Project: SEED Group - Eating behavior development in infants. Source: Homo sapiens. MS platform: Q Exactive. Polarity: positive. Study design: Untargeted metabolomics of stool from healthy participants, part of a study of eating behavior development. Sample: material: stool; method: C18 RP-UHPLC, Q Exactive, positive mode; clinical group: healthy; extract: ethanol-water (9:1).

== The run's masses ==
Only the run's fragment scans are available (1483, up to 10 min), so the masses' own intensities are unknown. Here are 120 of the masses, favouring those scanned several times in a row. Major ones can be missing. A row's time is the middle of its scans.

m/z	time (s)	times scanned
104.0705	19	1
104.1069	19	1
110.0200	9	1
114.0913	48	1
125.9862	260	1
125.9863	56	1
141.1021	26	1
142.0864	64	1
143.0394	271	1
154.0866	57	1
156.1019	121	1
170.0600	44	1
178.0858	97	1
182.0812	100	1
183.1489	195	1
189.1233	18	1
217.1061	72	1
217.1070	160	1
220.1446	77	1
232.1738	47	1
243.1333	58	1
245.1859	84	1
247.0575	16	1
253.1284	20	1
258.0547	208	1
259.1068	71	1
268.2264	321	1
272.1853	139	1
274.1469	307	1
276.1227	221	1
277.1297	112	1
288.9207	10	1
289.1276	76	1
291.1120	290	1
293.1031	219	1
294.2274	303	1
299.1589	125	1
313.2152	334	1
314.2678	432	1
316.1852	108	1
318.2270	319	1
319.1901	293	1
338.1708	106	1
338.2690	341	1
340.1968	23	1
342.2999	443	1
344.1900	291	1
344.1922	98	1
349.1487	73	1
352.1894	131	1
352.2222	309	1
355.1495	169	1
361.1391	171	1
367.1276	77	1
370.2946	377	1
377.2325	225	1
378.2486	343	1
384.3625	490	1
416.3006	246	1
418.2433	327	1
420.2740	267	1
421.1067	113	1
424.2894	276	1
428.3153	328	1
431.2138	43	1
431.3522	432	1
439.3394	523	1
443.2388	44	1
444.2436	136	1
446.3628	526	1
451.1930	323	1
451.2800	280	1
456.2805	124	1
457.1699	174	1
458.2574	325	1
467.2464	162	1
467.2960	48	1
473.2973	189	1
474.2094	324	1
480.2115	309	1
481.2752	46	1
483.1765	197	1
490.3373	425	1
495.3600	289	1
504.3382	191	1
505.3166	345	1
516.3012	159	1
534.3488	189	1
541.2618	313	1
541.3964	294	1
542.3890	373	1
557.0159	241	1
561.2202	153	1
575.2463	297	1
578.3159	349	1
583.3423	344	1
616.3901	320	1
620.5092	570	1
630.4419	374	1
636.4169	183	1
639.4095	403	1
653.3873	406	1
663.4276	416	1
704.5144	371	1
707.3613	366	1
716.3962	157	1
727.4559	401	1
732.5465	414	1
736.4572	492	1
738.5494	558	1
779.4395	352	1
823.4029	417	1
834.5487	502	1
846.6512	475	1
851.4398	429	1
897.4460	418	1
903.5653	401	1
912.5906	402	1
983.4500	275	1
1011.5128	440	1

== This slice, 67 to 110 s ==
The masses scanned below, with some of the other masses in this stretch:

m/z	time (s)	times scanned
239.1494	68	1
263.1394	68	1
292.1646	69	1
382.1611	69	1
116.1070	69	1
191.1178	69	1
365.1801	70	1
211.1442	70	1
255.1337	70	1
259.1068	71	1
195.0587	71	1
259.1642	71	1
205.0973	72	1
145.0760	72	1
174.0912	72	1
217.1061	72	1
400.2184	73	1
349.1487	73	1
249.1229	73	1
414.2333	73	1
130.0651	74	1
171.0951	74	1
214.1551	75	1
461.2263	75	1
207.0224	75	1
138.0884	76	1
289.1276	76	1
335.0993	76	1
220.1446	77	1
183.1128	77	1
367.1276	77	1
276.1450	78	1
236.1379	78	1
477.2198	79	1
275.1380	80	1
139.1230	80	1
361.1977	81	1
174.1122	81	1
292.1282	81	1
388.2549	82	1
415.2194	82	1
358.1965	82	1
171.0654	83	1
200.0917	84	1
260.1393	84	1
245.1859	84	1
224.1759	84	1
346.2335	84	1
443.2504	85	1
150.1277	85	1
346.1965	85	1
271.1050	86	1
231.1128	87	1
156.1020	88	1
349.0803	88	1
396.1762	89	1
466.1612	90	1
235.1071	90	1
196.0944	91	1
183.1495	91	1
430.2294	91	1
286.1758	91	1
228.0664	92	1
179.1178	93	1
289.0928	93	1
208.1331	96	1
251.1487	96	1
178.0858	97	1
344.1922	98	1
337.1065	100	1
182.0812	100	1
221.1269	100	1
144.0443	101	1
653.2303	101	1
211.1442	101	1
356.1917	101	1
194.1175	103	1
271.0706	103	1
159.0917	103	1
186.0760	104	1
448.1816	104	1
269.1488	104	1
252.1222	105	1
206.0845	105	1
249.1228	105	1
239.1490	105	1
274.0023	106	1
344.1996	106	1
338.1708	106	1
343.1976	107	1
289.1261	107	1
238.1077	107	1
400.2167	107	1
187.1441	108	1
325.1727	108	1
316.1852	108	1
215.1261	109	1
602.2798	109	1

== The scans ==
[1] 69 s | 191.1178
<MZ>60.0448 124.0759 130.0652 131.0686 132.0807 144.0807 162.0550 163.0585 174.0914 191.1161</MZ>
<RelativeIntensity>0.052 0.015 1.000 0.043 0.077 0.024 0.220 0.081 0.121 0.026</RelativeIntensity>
[M+H]+ of C11H14N2O; best candidate, uncertain: Tryptophanol, NC(CO)Cc1c[nH]c2ccccc12. Class: Indoles and derivatives.
Peak formulas, by exact mass:
  60.0448 C2H6NO+
  130.0652 C9H8N+ loss of C2H7NO
  132.0807 C9H10N+ loss of C2H5NO
  174.0914 C11H12NO+ loss of NH3
  191.1161 precursor
Structure candidates for C11H14N2O [M+H]+, most likely first:
  Tryptophanol, NC(CO)Cc1c[nH]c2ccccc12: 61%
  not listed: 39%

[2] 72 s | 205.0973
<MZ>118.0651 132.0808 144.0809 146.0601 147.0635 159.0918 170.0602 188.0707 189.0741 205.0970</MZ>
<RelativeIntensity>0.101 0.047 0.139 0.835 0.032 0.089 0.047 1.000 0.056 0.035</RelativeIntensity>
Tryptophan, C11H12N2O2, [M+H]+, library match (level 2). SMILES NC(Cc1c[nH]c2ccccc12)C(=O)O Could also be O=C(O)CNCc1c[nH]c2ccccc12.
Peak formulas, by exact mass:
  118.0651 C8H8N+ loss of C3H5NO2
  132.0808 C9H10N+ loss of C2H3NO2
  144.0809 C10H10N+ loss of CH3NO2
  146.0601 C9H8NO+ loss of C2H5NO
  159.0918 C10H11N2+ loss of CH2O2
  170.0602 C11H8NO+ loss of H2O + NH3
  188.0707 C11H10NO2+ loss of NH3
  205.0970 precursor

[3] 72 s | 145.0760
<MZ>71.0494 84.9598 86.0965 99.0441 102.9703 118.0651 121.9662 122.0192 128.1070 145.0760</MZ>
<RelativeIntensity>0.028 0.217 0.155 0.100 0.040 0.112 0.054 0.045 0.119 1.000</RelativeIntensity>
Best ion formula, uncertain: C9H9N2+.

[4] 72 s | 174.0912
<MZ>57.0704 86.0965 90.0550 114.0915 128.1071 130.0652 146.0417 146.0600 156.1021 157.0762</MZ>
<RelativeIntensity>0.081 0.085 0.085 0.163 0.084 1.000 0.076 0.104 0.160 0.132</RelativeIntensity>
Appears at about the same time as scan 1, and the two masses fit one molecule, C11H14N2O, as [M+H]+ there and [M+H-NH3]+ here. That would make the ion C11H12NO+.
Peak formulas, by exact mass:
  130.0652 C9H8N+ loss of C2H4O
  146.0600 C9H8NO+ loss of C2H4
Structure candidates for C11H11NO [M+H]+, most likely first:
  3-(1H-indol-3-yl)propanal, O=CCCc1c[nH]c2ccccc12: 15%
  not listed: 85%

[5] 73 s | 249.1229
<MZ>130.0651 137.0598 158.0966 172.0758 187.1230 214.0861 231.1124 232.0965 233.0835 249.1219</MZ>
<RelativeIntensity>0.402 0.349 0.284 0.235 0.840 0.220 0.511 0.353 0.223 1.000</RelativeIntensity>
C13H17N2O3+; most likely C13H16N2O3 as [M+H]+. No structure assigned.
Peak formulas, by exact mass:
  130.0651 C9H8N+
  137.0598 C8H9O2+
  158.0966 C11H12N+ loss of C2H5NO3
  172.0758 C11H10NO+ loss of C2H7NO2
  187.1230 C12H15N2+ loss of CH2O3
  214.0861 C13H12NO2+ loss of H2O + NH3
  231.1124 C13H15N2O2+ loss of H2O
  232.0965 C13H14NO3+ loss of NH3
  249.1219 precursor
Structure candidates for C13H16N2O3 [M+H]+, most likely first:
  CC(O)C(NCc1c[nH]c2ccccc12)C(=O)O: 16%
  O=C(O)C(Cc1c[nH]c2ccccc12)NCCO (in silico): 3%
  not listed: 81%

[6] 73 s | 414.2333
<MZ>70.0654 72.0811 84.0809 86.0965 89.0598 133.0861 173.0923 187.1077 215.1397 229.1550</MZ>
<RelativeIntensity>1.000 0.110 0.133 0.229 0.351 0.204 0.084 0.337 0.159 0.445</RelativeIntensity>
Best ion formula, uncertain: C18H32N5O6+.
Peak formulas, by exact mass:
  70.0654 C4H8N+
  72.0811 C4H10N+
  84.0809 C5H10N+
  86.0965 C5H12N+
  89.0598 C4H9O2+
  173.0923 C7H13N2O3+
  187.1077 C8H15N2O3+
  215.1397 C10H19N2O3+
  229.1550 C11H21N2O3+

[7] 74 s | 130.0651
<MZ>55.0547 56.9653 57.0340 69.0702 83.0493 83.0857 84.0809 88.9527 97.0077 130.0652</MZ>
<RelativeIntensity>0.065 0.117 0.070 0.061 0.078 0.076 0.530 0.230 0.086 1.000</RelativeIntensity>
Best ion formula, uncertain: C9H8N+. Possibly formed in the source.

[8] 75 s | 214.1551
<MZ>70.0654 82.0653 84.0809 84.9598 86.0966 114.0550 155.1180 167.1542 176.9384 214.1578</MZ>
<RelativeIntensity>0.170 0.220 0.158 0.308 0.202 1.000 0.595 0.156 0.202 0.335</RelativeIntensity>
C10H20N3O2+; most likely C10H19N3O2 as [M+H]+. No structure assigned.
Peak formulas, by exact mass:
  70.0654 C4H8N+
  82.0653 C5H8N+
  84.0809 C5H10N+
  86.0966 C5H12N+
  114.0550 C5H8NO2+
  155.1180 C8H15N2O+ loss of C2H5NO

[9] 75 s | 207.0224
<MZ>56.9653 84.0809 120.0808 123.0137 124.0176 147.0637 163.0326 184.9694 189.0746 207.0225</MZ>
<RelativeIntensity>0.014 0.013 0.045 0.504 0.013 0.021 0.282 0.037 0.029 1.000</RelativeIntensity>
C9H7N2O2S+; most likely C9H6N2O2S as [M+H]+. No structure assigned.
Peak formulas, by exact mass:
  123.0137 C6H5NS+•
  163.0326 C8H7N2S+ loss of CO2
  207.0225 precursor
Structure candidates for C9H6N2O2S [M+H]+, most likely first:
  2-pyridin-4-yl-1,3-thiazole-4-carboxylic acid, O=C(O)c1csc(-c2ccncc2)n1: 31%
  2-pyridin-3-yl-1,3-thiazole-4-carboxylic acid, O=C(O)c1csc(-c2cccnc2)n1: 17%
  not listed: 52%

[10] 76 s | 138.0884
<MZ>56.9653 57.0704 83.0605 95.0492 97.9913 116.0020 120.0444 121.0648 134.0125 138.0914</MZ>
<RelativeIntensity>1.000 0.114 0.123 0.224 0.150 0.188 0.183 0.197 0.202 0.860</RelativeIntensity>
C8H12NO+; most likely C8H11NO as [M+H]+. No structure assigned.

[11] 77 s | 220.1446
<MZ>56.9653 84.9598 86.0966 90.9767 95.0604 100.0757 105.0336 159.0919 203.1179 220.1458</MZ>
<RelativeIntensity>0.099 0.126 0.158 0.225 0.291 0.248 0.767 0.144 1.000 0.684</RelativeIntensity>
C12H18N3O+; most likely C12H14N2O as [M+NH4]+. No structure assigned.
Peak formulas, by exact mass:
  86.0966 C5H12N+
  95.0604 C5H7N2+
  100.0757 C5H10NO+
  105.0336 C7H5O+
  159.0919 C10H11N2+ loss of C2H7NO
  203.1179 C12H15N2O+ loss of NH3
  220.1458 precursor

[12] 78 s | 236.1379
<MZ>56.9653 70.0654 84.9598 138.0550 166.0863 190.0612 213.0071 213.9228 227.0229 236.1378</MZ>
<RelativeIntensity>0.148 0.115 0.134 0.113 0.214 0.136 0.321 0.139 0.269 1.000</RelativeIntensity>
Appears at about the same time as scan 8, and together they fit one molecule, C10H19N3O2, as [M+H]+ there and [M+Na]+ here. The ion is then C10H19N3NaO2+.

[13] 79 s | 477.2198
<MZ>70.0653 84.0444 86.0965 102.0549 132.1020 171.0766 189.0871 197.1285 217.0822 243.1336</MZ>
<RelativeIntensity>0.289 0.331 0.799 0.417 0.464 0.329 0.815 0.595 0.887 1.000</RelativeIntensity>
Small ions: 171.0766 C7H11N2O3+, 132.1020 C6H14NO2+, 102.0549 C4H8NO2+, 86.0965 C5H12N+, 84.0444 C4H6NO+, 70.0653 C4H8N+. Commonly read as 86.0965 (leucine or isoleucine immonium), 84.0444 (glutamate or glutamine fragment), 70.0653 (proline immonium), though other structures fit.

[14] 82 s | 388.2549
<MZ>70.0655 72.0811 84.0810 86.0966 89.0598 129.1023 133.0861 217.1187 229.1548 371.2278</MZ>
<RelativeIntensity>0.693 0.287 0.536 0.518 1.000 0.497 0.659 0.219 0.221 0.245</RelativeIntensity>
Composition C17H34N5O5+; not identified further.
Peak formulas, by exact mass:
  70.0655 C4H8N+
  72.0811 C4H10N+
  84.0810 C5H10N+
  86.0966 C5H12N+
  129.1023 C6H13N2O+
  217.1187 C9H17N2O4+
  229.1548 C11H21N2O3+
  371.2278 C17H31N4O5+ loss of NH3

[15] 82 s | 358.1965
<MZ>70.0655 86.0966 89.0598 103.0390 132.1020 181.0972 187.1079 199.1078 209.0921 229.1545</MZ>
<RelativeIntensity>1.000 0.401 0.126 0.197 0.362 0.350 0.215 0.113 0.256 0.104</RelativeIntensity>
C16H28N3O6+; most likely C16H27N3O6 as [M+H]+. No structure assigned.
Peak formulas, by exact mass:
  70.0655 C4H8N+
  86.0966 C5H12N+
  89.0598 C4H9O2+
  103.0390 C4H7O3+
  132.1020 C6H14NO2+
  181.0972 C9H13N2O2+
  187.1079 C8H15N2O3+
  199.1078 C9H15N2O3+
  209.0921 C10H13N2O3+
  229.1545 C11H21N2O3+
Structure candidates for C16H27N3O6 [M+H]+, most likely first:
  Glu-Pro-Ile, CCC(C)C(NC(=O)C1CCCN1C(=O)C(N)CCC(=O)O)C(=O)O: 7%
  Glu-Pro-Leu, CC(C)CC(NC(=O)C1CCCN1C(=O)C(N)CCC(=O)O)C(=O)O: 7%
  Glu-Ile-Pro, CCC(C)C(NC(=O)C(N)CCC(=O)O)C(=O)N1CCCC1C(=O)O: 6%
  not listed: 80%

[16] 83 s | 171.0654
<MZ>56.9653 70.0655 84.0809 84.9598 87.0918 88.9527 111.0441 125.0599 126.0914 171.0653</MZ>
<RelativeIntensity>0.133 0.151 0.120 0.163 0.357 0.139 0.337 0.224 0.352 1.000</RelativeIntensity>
Mass differences fit CH2O2 to 125.0599, C2H4O2 to 111.0441. Small ions: 125.0599 C7H9O2+, 111.0441 C6H7O2+.

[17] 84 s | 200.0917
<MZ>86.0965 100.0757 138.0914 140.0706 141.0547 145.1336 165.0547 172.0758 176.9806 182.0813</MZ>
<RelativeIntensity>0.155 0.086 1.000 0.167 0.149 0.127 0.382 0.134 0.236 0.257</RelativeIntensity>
Composition C9H14NO4+; not identified further.
Peak formulas, by exact mass:
  86.0965 C5H12N+
  100.0757 C5H10NO+
  138.0914 C8H12NO+ loss of CH2O3
  140.0706 C7H10NO2+ loss of C2H4O2
  141.0547 C7H9O3+ loss of C2H5NO
  165.0547 C9H9O3+ loss of H2O + NH3
  182.0813 C9H12NO3+ loss of H2O

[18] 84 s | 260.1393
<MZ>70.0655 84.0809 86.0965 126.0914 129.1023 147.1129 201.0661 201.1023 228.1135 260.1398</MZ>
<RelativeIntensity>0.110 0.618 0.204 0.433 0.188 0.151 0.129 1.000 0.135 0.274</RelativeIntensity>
C14H18N3O2+; most likely C14H17N3O2 as [M+H]+. No structure assigned.
Peak formulas, by exact mass:
  70.0655 C4H8N+
  84.0809 C5H10N+
  86.0965 C5H12N+
  126.0914 C7H12NO+
  129.1023 C6H13N2O+
  201.0661 C11H9N2O2+ loss of C3H9N
  201.1023 C12H13N2O+ loss of C2H5NO
  228.1135 C13H14N3O+ loss of CH4O
  260.1398 precursor

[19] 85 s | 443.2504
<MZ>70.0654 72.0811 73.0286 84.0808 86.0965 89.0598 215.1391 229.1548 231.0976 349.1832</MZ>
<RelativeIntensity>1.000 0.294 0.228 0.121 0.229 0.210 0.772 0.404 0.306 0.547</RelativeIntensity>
C20H35N4O7+; most likely C20H34N4O7 as [M+H]+. No structure assigned. Class: Polypeptides.
Peak formulas, by exact mass:
  70.0654 C4H8N+
  72.0811 C4H10N+
  73.0286 C3H5O2+
  84.0808 C5H10N+
  86.0965 C5H12N+
  89.0598 C4H9O2+
  215.1391 C10H19N2O3+
  229.1548 C11H21N2O3+
  231.0976 C9H15N2O5+

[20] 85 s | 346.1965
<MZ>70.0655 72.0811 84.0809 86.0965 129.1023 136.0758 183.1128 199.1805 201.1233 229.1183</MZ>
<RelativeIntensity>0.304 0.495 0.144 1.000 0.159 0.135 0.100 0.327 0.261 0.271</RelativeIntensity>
C15H28N3O6+; most likely C15H27N3O6 as [M+H]+. No structure assigned.
Peak formulas, by exact mass:
  70.0655 C4H8N+
  72.0811 C4H10N+
  84.0809 C5H10N+
  86.0965 C5H12N+
  129.1023 C6H13N2O+
  136.0758 C8H10NO+
  183.1128 C9H15N2O2+
  199.1805 C11H23N2O+
  201.1233 C9H17N2O3+
  229.1183 C10H17N2O4+

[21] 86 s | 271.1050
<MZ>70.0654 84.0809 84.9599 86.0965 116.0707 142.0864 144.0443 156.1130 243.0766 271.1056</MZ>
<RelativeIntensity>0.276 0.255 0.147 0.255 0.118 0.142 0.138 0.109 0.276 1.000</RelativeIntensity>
Small ions: 156.1130 C7H14N3O+, 142.0864 C7H12NO2+, 116.0707 C5H10NO2+, 86.0965 C5H12N+, 84.0809 C5H10N+, 70.0654 C4H8N+. Commonly read as 86.0965 (leucine or isoleucine immonium), 84.0809 (lysine or pipecolate immonium), 70.0654 (proline immonium), though other structures fit.

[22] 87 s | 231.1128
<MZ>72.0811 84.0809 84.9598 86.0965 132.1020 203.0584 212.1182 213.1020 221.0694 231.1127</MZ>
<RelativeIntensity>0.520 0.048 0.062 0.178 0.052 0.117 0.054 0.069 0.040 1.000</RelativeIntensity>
C13H15N2O2+; most likely C13H14N2O2 as [M+H]+. No structure assigned.
Peak formulas, by exact mass:
  72.0811 C4H10N+
  84.0809 C5H10N+
  213.1020 C13H13N2O+ loss of H2O
  231.1127 precursor

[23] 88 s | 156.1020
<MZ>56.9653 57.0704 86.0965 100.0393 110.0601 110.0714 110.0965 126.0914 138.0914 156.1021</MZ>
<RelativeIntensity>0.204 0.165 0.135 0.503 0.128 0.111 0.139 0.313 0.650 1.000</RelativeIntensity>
Composition C8H14NO2+; not identified further.
Peak formulas, by exact mass:
  57.0704 C4H9+ loss of C4H5NO2
  86.0965 C5H12N+ loss of C3H2O2
  100.0393 C4H6NO2+ loss of C4H8
  110.0601 C6H8NO+ loss of C2H6O
  110.0965 C7H12N+ loss of CH2O2
  126.0914 C7H12NO+ loss of CH2O
  138.0914 C8H12NO+ loss of H2O
  156.1021 precursor

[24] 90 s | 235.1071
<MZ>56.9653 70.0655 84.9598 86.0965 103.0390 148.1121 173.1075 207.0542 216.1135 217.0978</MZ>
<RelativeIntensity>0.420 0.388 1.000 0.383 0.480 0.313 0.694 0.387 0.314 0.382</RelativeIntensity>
Best ion formula, uncertain: C12H15N2O3+.
Peak formulas, by exact mass:
  70.0655 C4H8N+
  103.0390 C4H7O3+
  148.1121 C10H14N+ loss of C2HNO3
  173.1075 C11H13N2+ loss of CH2O3
  217.0978 C12H13N2O2+ loss of H2O

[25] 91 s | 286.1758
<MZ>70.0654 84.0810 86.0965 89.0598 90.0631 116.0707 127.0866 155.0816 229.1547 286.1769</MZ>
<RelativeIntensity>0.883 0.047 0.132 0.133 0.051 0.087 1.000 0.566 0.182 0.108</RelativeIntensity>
C13H24N3O4+; most likely C13H23N3O4 as [M+H]+. No structure assigned.
Peak formulas, by exact mass:
  70.0654 C4H8N+
  84.0810 C5H10N+
  86.0965 C5H12N+
  89.0598 C4H9O2+
  116.0707 C5H10NO2+
  127.0866 C6H11N2O+
  155.0816 C7H11N2O2+
  229.1547 C11H21N2O3+ loss of C2H3NO
  286.1769 precursor
Structure candidates for C13H23N3O4 [M+H]+, most likely first:
  Gly-Pro-Ile, CCC(C)C(NC(=O)C1CCCN1C(=O)CN)C(=O)O: 8%
  Gly-Pro-Leu, CC(C)CC(NC(=O)C1CCCN1C(=O)CN)C(=O)O: 8%
  not listed: 84%

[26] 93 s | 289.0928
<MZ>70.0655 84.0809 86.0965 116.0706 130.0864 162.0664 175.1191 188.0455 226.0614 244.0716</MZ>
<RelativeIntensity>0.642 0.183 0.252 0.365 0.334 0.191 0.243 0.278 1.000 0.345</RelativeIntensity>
C13H13N4O4+; most likely C13H12N4O4 as [M+H]+. No structure assigned.
Peak formulas, by exact mass:
  70.0655 C4H8N+
  162.0664 C8H8N3O+
  188.0455 C9H6N3O2+
  226.0614 C12H8N3O2+ loss of CH5NO2
  244.0716 C12H10N3O3+ loss of CH3NO

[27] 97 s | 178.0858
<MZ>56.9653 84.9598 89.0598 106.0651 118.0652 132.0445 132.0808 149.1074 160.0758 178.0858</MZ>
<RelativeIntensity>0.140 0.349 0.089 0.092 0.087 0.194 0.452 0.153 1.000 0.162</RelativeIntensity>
C10H12NO2+; most likely C10H11NO2 as [M+H]+. No structure assigned.
Peak formulas, by exact mass:
  106.0651 C7H8N+ loss of C3H4O2
  118.0652 C8H8N+ loss of C2H4O2
  132.0445 C8H6NO+ loss of C2H6O
  132.0808 C9H10N+ loss of CH2O2
  160.0758 C10H10NO+ loss of H2O
  178.0858 precursor

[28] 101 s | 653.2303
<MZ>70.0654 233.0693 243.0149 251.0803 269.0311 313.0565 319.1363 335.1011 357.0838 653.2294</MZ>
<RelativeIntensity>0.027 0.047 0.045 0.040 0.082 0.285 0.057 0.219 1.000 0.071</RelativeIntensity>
Candidate ion formulas, none certain: C28H37N4O14+ 0.13.

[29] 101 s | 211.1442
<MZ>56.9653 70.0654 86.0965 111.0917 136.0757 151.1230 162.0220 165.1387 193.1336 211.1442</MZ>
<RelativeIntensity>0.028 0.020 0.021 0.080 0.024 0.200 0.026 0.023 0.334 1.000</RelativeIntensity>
Composition C11H19N2O2+; not identified further.
Peak formulas, by exact mass:
  70.0654 C4H8N+
  86.0965 C5H12N+
  111.0917 C6H11N2+
  136.0757 C8H10NO+ loss of C3H9NO
  151.1230 C9H15N2+ loss of C2H4O2
  165.1387 C10H17N2+ loss of CH2O2
  193.1336 C11H17N2O+ loss of H2O
  211.1442 precursor

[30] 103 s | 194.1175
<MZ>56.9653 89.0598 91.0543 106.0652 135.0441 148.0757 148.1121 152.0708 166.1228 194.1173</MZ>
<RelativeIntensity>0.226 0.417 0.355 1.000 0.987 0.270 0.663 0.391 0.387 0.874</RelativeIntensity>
C11H16NO2+; most likely C11H15NO2 as [M+H]+. No structure assigned.
Peak formulas, by exact mass:
  91.0543 C7H7+
  106.0652 C7H8N+ loss of C4H8O2
  135.0441 C8H7O2+ loss of C3H9N
  148.0757 C9H10NO+ loss of C2H6O
  148.1121 C10H14N+ loss of CH2O2
  152.0708 C8H10NO2+ loss of C3H6
  166.1228 C10H16NO+ loss of CO
  194.1173 precursor
Structure candidates for C11H15NO2 [M+H]+, most likely first:
  2-phenyl-2-(propan-2-ylamino)acetic acid, CC(C)NC(C(=O)O)c1ccccc1: 8%
  2-phenyl-2-(propylamino)acetic acid, CCCNC(C(=O)O)c1ccccc1: 4%
  not listed: 88%

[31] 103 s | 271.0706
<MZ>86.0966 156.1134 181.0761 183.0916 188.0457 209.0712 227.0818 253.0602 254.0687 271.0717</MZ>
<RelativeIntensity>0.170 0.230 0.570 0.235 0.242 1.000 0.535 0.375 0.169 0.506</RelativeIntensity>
C14H11N2O4+; most likely C14H10N2O4 as [M+H]+. No structure assigned.
Peak formulas, by exact mass:
  181.0761 C12H9N2+ loss of C2H2O4
  183.0916 C12H11N2+ loss of C2O4
  209.0712 C13H9N2O+ loss of CH2O3
  227.0818 C13H11N2O2+ loss of CO2
  253.0602 C14H9N2O3+ loss of H2O
  254.0687 C14H10N2O3+•
  271.0717 precursor
Structure candidates for C14H10N2O4 [M+H]+, most likely first:
  5,10-dihydrophenazine-2,7-dicarboxylic acid, O=C(O)c1ccc2c(c1)Nc1ccc(C(=O)O)cc1N2: 18%
  5,5a-dihydrophenazine-1,6-dicarboxylic acid, O=C(O)C1=CC=CC2=Nc3c(cccc3C(=O)O)NC12: 12%
  10H-phenazine-1,5-dicarboxylic acid, O=C(O)c1cccc2c1Nc1ccccc1N2C(=O)O: 6%
  1,10-phenanthroline-1,10-dicarboxylic acid, O=C(O)N1C=CC=c2ccc3c(c21)N(C(=O)O)C=CC=3: 3%
  not listed: 61%

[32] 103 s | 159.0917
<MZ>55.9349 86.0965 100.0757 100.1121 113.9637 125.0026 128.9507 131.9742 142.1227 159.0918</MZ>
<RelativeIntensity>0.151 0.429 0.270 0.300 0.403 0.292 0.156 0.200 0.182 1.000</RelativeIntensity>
Best ion formula, uncertain: C10H11N2+. Possibly formed in the source. Some main peaks are unassigned, so the spectrum may be mixed.

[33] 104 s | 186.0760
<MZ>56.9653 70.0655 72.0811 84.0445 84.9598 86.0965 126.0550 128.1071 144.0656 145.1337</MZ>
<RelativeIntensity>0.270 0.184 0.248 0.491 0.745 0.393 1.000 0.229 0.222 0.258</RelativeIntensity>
Composition C8H12NO4+; not identified further.
Peak formulas, by exact mass:
  70.0655 C4H8N+
  72.0811 C4H10N+
  84.0445 C4H6NO+
  86.0965 C5H12N+ loss of C3O4
  126.0550 C6H8NO2+ loss of C2H4O2
  144.0656 C6H10NO3+ loss of C2H2O
Structure candidates for C8H13NO5 [M+H-H2O]+, most likely first:
  CC(=O)NC1C2OCC(O2)C(O)C1O: 16%
  not listed: 84%

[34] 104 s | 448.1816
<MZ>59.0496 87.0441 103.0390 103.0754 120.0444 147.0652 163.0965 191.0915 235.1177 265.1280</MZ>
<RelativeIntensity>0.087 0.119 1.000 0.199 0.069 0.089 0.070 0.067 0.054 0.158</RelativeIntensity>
Best ion formula, uncertain: C19H30NO11+.
Peak formulas, by exact mass:
  59.0496 C3H7O+
  87.0441 C4H7O2+
  103.0390 C4H7O3+
  103.0754 C5H11O2+
  147.0652 C6H11O4+
  163.0965 C7H15O4+
  191.0915 C8H15O5+
  235.1177 C10H19O6+
  265.1280 C11H21O7+

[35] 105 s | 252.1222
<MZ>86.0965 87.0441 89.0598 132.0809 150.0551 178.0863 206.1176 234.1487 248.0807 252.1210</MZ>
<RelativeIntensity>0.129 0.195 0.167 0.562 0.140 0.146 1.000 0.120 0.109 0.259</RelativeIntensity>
C13H18NO4+; most likely C13H17NO4 as [M+H]+. No structure assigned.
Peak formulas, by exact mass:
  86.0965 C5H12N+
  87.0441 C4H7O2+
  89.0598 C4H9O2+
  132.0809 C9H10N+
  150.0551 C8H8NO2+
  178.0863 C10H12NO2+ loss of C3H6O2
  206.1176 C12H16NO2+ loss of CH2O2
  252.1210 precursor

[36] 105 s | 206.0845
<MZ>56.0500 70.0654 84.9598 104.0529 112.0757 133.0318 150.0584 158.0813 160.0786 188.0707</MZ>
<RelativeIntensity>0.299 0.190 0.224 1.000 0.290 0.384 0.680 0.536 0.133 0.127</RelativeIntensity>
C8H16NO3S+; most likely C8H15NO3S as [M+H]+. No structure assigned.
Peak formulas, by exact mass:
  56.0500 C3H6N+
  70.0654 C4H8N+
  104.0529 C4H10NS+
  112.0757 C6H10NO+ loss of C2H6O2S
  133.0318 C5H9O2S+ loss of C3H7NO
  150.0584 C5H12NO2S+ loss of C3H4O
  158.0813 C7H12NO3+ loss of CH4S
  160.0786 C7H14NOS+ loss of CH2O2
Structure candidates for C8H15NO3S [M+H]+, most likely first:
  N-propanoyl-methionine, CCC(=O)NC(CCSC)C(=O)O: 17%
  not listed: 83%

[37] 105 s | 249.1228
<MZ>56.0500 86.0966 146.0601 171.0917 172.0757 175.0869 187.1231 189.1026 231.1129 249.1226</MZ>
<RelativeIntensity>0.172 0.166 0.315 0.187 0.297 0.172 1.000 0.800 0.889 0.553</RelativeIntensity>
C13H17N2O3+; most likely C13H16N2O3 as [M+H]+. No structure assigned.
Peak formulas, by exact mass:
  56.0500 C3H6N+
  86.0966 C5H12N+
  146.0601 C9H8NO+
  171.0917 C11H11N2+ loss of C2H6O3
  172.0757 C11H10NO+ loss of C2H7NO2
  175.0869 C10H11N2O+ loss of C3H6O2
  187.1231 C12H15N2+ loss of CH2O3
  189.1026 C11H13N2O+ loss of C2H4O2
  231.1129 C13H15N2O2+ loss of H2O
  249.1226 precursor
Structure candidates for C13H16N2O3 [M+H]+, most likely first:
  Cyclic 3-hydroxymelatonin, COc1ccc2c(c1)C1(O)CCN(C(C)=O)C1N2: 31%
  COc1ccc2c(c1)C1CCN(C(C)=O)C1(O)N2: 10%
  not listed: 59%

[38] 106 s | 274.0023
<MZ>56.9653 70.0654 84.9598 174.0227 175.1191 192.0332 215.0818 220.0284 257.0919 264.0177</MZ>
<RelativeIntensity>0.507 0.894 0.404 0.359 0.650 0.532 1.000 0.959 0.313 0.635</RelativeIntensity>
Small ions: 70.0654 C4H8N+. Commonly read as 70.0654 (proline immonium), though other structures fit.

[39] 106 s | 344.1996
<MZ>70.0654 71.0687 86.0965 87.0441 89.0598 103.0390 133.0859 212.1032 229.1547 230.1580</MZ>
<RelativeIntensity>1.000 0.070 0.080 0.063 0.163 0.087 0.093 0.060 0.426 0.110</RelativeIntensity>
Candidate ion formulas, none certain: C16H30N3O3S+ 0.34. Small ions: 103.0390 C4H7O3+, 89.0598 C4H9O2+, 87.0441 C4H7O2+, 86.0965 C5H12N+, 70.0654 C4H8N+. Commonly read as 89.0598 (polyethylene glycol unit), 70.0654 (proline immonium), though other structures fit.

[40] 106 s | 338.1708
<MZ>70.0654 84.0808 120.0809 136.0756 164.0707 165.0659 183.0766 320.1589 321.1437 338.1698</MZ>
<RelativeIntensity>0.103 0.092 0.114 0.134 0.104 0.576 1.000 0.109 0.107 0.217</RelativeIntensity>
C16H24N3O5+; most likely C16H23N3O5 as [M+H]+. No structure assigned.
Peak formulas, by exact mass:
  70.0654 C4H8N+
  84.0808 C5H10N+
  120.0809 C8H10N+
  136.0756 C8H10NO+
  164.0707 C9H10NO2+
  165.0659 C8H9N2O2+
  183.0766 C8H11N2O3+
  320.1589 C16H22N3O4+ loss of H2O
  321.1437 C16H21N2O5+ loss of NH3
  338.1698 precursor

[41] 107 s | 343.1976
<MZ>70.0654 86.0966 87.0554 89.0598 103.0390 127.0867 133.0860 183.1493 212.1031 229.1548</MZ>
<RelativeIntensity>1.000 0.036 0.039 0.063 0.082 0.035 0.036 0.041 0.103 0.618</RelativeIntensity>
C15H27N4O5+; most likely C15H26N4O5 as [M+H]+. No structure assigned.
Peak formulas, by exact mass:
  70.0654 C4H8N+
  89.0598 C4H9O2+
  103.0390 C4H7O3+
  183.1493 C10H19N2O+
  212.1031 C9H14N3O3+
  229.1548 C11H21N2O3+

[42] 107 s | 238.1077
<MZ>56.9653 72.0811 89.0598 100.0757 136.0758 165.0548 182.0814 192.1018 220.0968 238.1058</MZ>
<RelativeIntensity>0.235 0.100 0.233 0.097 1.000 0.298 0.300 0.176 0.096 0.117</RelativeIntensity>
C12H15NO4, [M+H]+: CCC(=O)NC(Cc1ccc(O)cc1)C(=O)O or an isomer (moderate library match).
Peak formulas, by exact mass:
  72.0811 C4H10N+
  89.0598 C4H9O2+
  136.0758 C8H10NO+
  165.0548 C9H9O3+ loss of C3H7NO
  182.0814 C9H12NO3+ loss of C3H4O
  192.1018 C11H14NO2+ loss of CH2O2
  220.0968 C12H14NO3+ loss of H2O
  238.1058 precursor

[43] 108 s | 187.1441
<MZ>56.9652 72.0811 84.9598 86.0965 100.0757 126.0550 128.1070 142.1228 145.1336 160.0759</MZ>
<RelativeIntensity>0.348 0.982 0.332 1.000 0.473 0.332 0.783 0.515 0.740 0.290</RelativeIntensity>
C9H19N2O2+; most likely C9H18N2O2 as [M+H]+. No structure assigned.
Peak formulas, by exact mass:
  72.0811 C4H10N+
  86.0965 C5H12N+
  100.0757 C5H10NO+ loss of C4H9NO
  128.1070 C7H14NO+ loss of C2H5NO
  142.1228 C8H16NO+ loss of CH3NO
  145.1336 C7H17N2O+ loss of C2H2O
Structure candidates for C9H18N2O2 [M+H]+, most likely first:
  N-(5-acetamidopentyl)acetamide, CC(=O)NCCCCCNC(C)=O: 15%
  not listed: 85%

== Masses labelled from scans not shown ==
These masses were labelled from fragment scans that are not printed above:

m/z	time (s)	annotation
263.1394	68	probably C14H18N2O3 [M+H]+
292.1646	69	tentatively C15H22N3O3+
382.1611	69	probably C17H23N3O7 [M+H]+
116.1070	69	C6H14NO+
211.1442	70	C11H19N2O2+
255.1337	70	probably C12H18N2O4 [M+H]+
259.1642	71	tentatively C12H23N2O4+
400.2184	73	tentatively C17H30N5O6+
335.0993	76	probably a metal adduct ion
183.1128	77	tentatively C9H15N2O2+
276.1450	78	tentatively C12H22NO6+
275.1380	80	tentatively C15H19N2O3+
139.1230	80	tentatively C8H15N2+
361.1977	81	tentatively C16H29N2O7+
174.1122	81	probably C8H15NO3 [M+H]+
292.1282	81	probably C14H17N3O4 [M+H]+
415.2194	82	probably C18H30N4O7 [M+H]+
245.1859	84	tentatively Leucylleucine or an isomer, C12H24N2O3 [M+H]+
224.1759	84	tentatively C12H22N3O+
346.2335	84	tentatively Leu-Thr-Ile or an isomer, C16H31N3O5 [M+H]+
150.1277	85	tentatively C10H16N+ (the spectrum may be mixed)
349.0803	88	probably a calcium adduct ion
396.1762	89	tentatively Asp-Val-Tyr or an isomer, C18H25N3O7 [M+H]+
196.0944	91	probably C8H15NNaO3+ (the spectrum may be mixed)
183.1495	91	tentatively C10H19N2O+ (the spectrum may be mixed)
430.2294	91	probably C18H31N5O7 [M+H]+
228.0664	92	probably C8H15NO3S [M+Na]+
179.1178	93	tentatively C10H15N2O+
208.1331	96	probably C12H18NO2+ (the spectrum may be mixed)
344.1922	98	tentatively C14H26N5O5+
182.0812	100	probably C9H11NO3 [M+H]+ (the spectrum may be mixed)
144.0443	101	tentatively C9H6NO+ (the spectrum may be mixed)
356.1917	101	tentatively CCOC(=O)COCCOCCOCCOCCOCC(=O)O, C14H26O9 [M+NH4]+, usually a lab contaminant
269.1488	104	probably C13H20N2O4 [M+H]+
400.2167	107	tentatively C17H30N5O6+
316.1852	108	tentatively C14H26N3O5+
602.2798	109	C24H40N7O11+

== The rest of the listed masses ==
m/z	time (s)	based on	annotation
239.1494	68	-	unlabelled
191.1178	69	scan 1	tentatively Tryptophanol, C11H14N2O [M+H]+
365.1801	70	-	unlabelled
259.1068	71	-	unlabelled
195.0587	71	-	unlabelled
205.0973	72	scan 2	putatively Tryptophan or an isomer, C11H12N2O2 [M+H]+
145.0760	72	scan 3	tentatively C9H9N2+
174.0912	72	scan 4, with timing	probably [M+H-NH3]+ of the molecule that gives 191.1178 (tentatively Tryptophanol)
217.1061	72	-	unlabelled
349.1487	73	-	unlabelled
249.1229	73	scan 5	probably C13H16N2O3 [M+H]+
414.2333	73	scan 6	tentatively C18H32N5O6+
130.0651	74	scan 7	tentatively C9H8N+
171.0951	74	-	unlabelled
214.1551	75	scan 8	probably C10H19N3O2 [M+H]+
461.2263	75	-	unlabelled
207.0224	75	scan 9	probably C9H6N2O2S [M+H]+
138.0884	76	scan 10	probably C8H11NO [M+H]+
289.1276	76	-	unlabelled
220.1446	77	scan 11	probably C12H14N2O [M+NH4]+
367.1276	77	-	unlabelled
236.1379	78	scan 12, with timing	probably [M+Na]+ of the molecule that gives 214.1551 (C10H19N3O2)
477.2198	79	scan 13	unlabelled
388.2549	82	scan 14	C17H34N5O5+
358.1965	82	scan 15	probably C16H27N3O6 [M+H]+
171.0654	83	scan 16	unlabelled
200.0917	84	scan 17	C9H14NO4+
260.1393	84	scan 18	probably C14H17N3O2 [M+H]+
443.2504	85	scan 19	probably C20H34N4O7 [M+H]+
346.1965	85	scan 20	probably C15H27N3O6 [M+H]+
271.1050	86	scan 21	unlabelled
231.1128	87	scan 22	probably C13H14N2O2 [M+H]+
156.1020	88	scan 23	C8H14NO2+
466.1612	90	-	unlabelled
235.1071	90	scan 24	tentatively C12H15N2O3+
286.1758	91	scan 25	probably C13H23N3O4 [M+H]+
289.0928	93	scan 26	probably C13H12N4O4 [M+H]+
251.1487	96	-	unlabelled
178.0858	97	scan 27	probably C10H11NO2 [M+H]+
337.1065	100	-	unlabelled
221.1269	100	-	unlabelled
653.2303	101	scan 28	unlabelled
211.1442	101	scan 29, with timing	probably [M+NH4]+ of the molecule that gives 194.1175 (C11H15NO2)
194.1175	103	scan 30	probably C11H15NO2 [M+H]+
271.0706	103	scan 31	probably C14H10N2O4 [M+H]+
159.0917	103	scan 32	tentatively C10H11N2+ (the spectrum may be mixed)
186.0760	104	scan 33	C8H12NO4+
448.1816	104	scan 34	tentatively C19H30NO11+
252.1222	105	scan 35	probably C13H17NO4 [M+H]+
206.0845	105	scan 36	probably C8H15NO3S [M+H]+
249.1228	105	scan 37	probably C13H16N2O3 [M+H]+
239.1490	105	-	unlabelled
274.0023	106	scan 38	unlabelled
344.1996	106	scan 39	unlabelled
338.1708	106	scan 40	probably C16H23N3O5 [M+H]+
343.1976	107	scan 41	probably C15H26N4O5 [M+H]+
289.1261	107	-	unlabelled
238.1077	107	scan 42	tentatively CCC(=O)NC(Cc1ccc(O)cc1)C(=O)O or an isomer, C12H15NO4 [M+H]+
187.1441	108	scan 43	probably C9H18N2O2 [M+H]+
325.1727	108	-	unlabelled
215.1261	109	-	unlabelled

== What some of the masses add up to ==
- At 69 s, 2 masses probably come from one molecule, tentatively Tryptophanol (C11H14N2O): 191.1178 [M+H]+ and 174.0912 [M+H-NH3]+.
- At 75 s, 2 masses probably come from one molecule, C10H19N3O2: 214.1551 [M+H]+ and 236.1379 [M+Na]+.
- At 103 s, 2 masses probably come from one molecule, C11H15NO2: 194.1175 [M+H]+ and 211.1442 [M+NH4]+.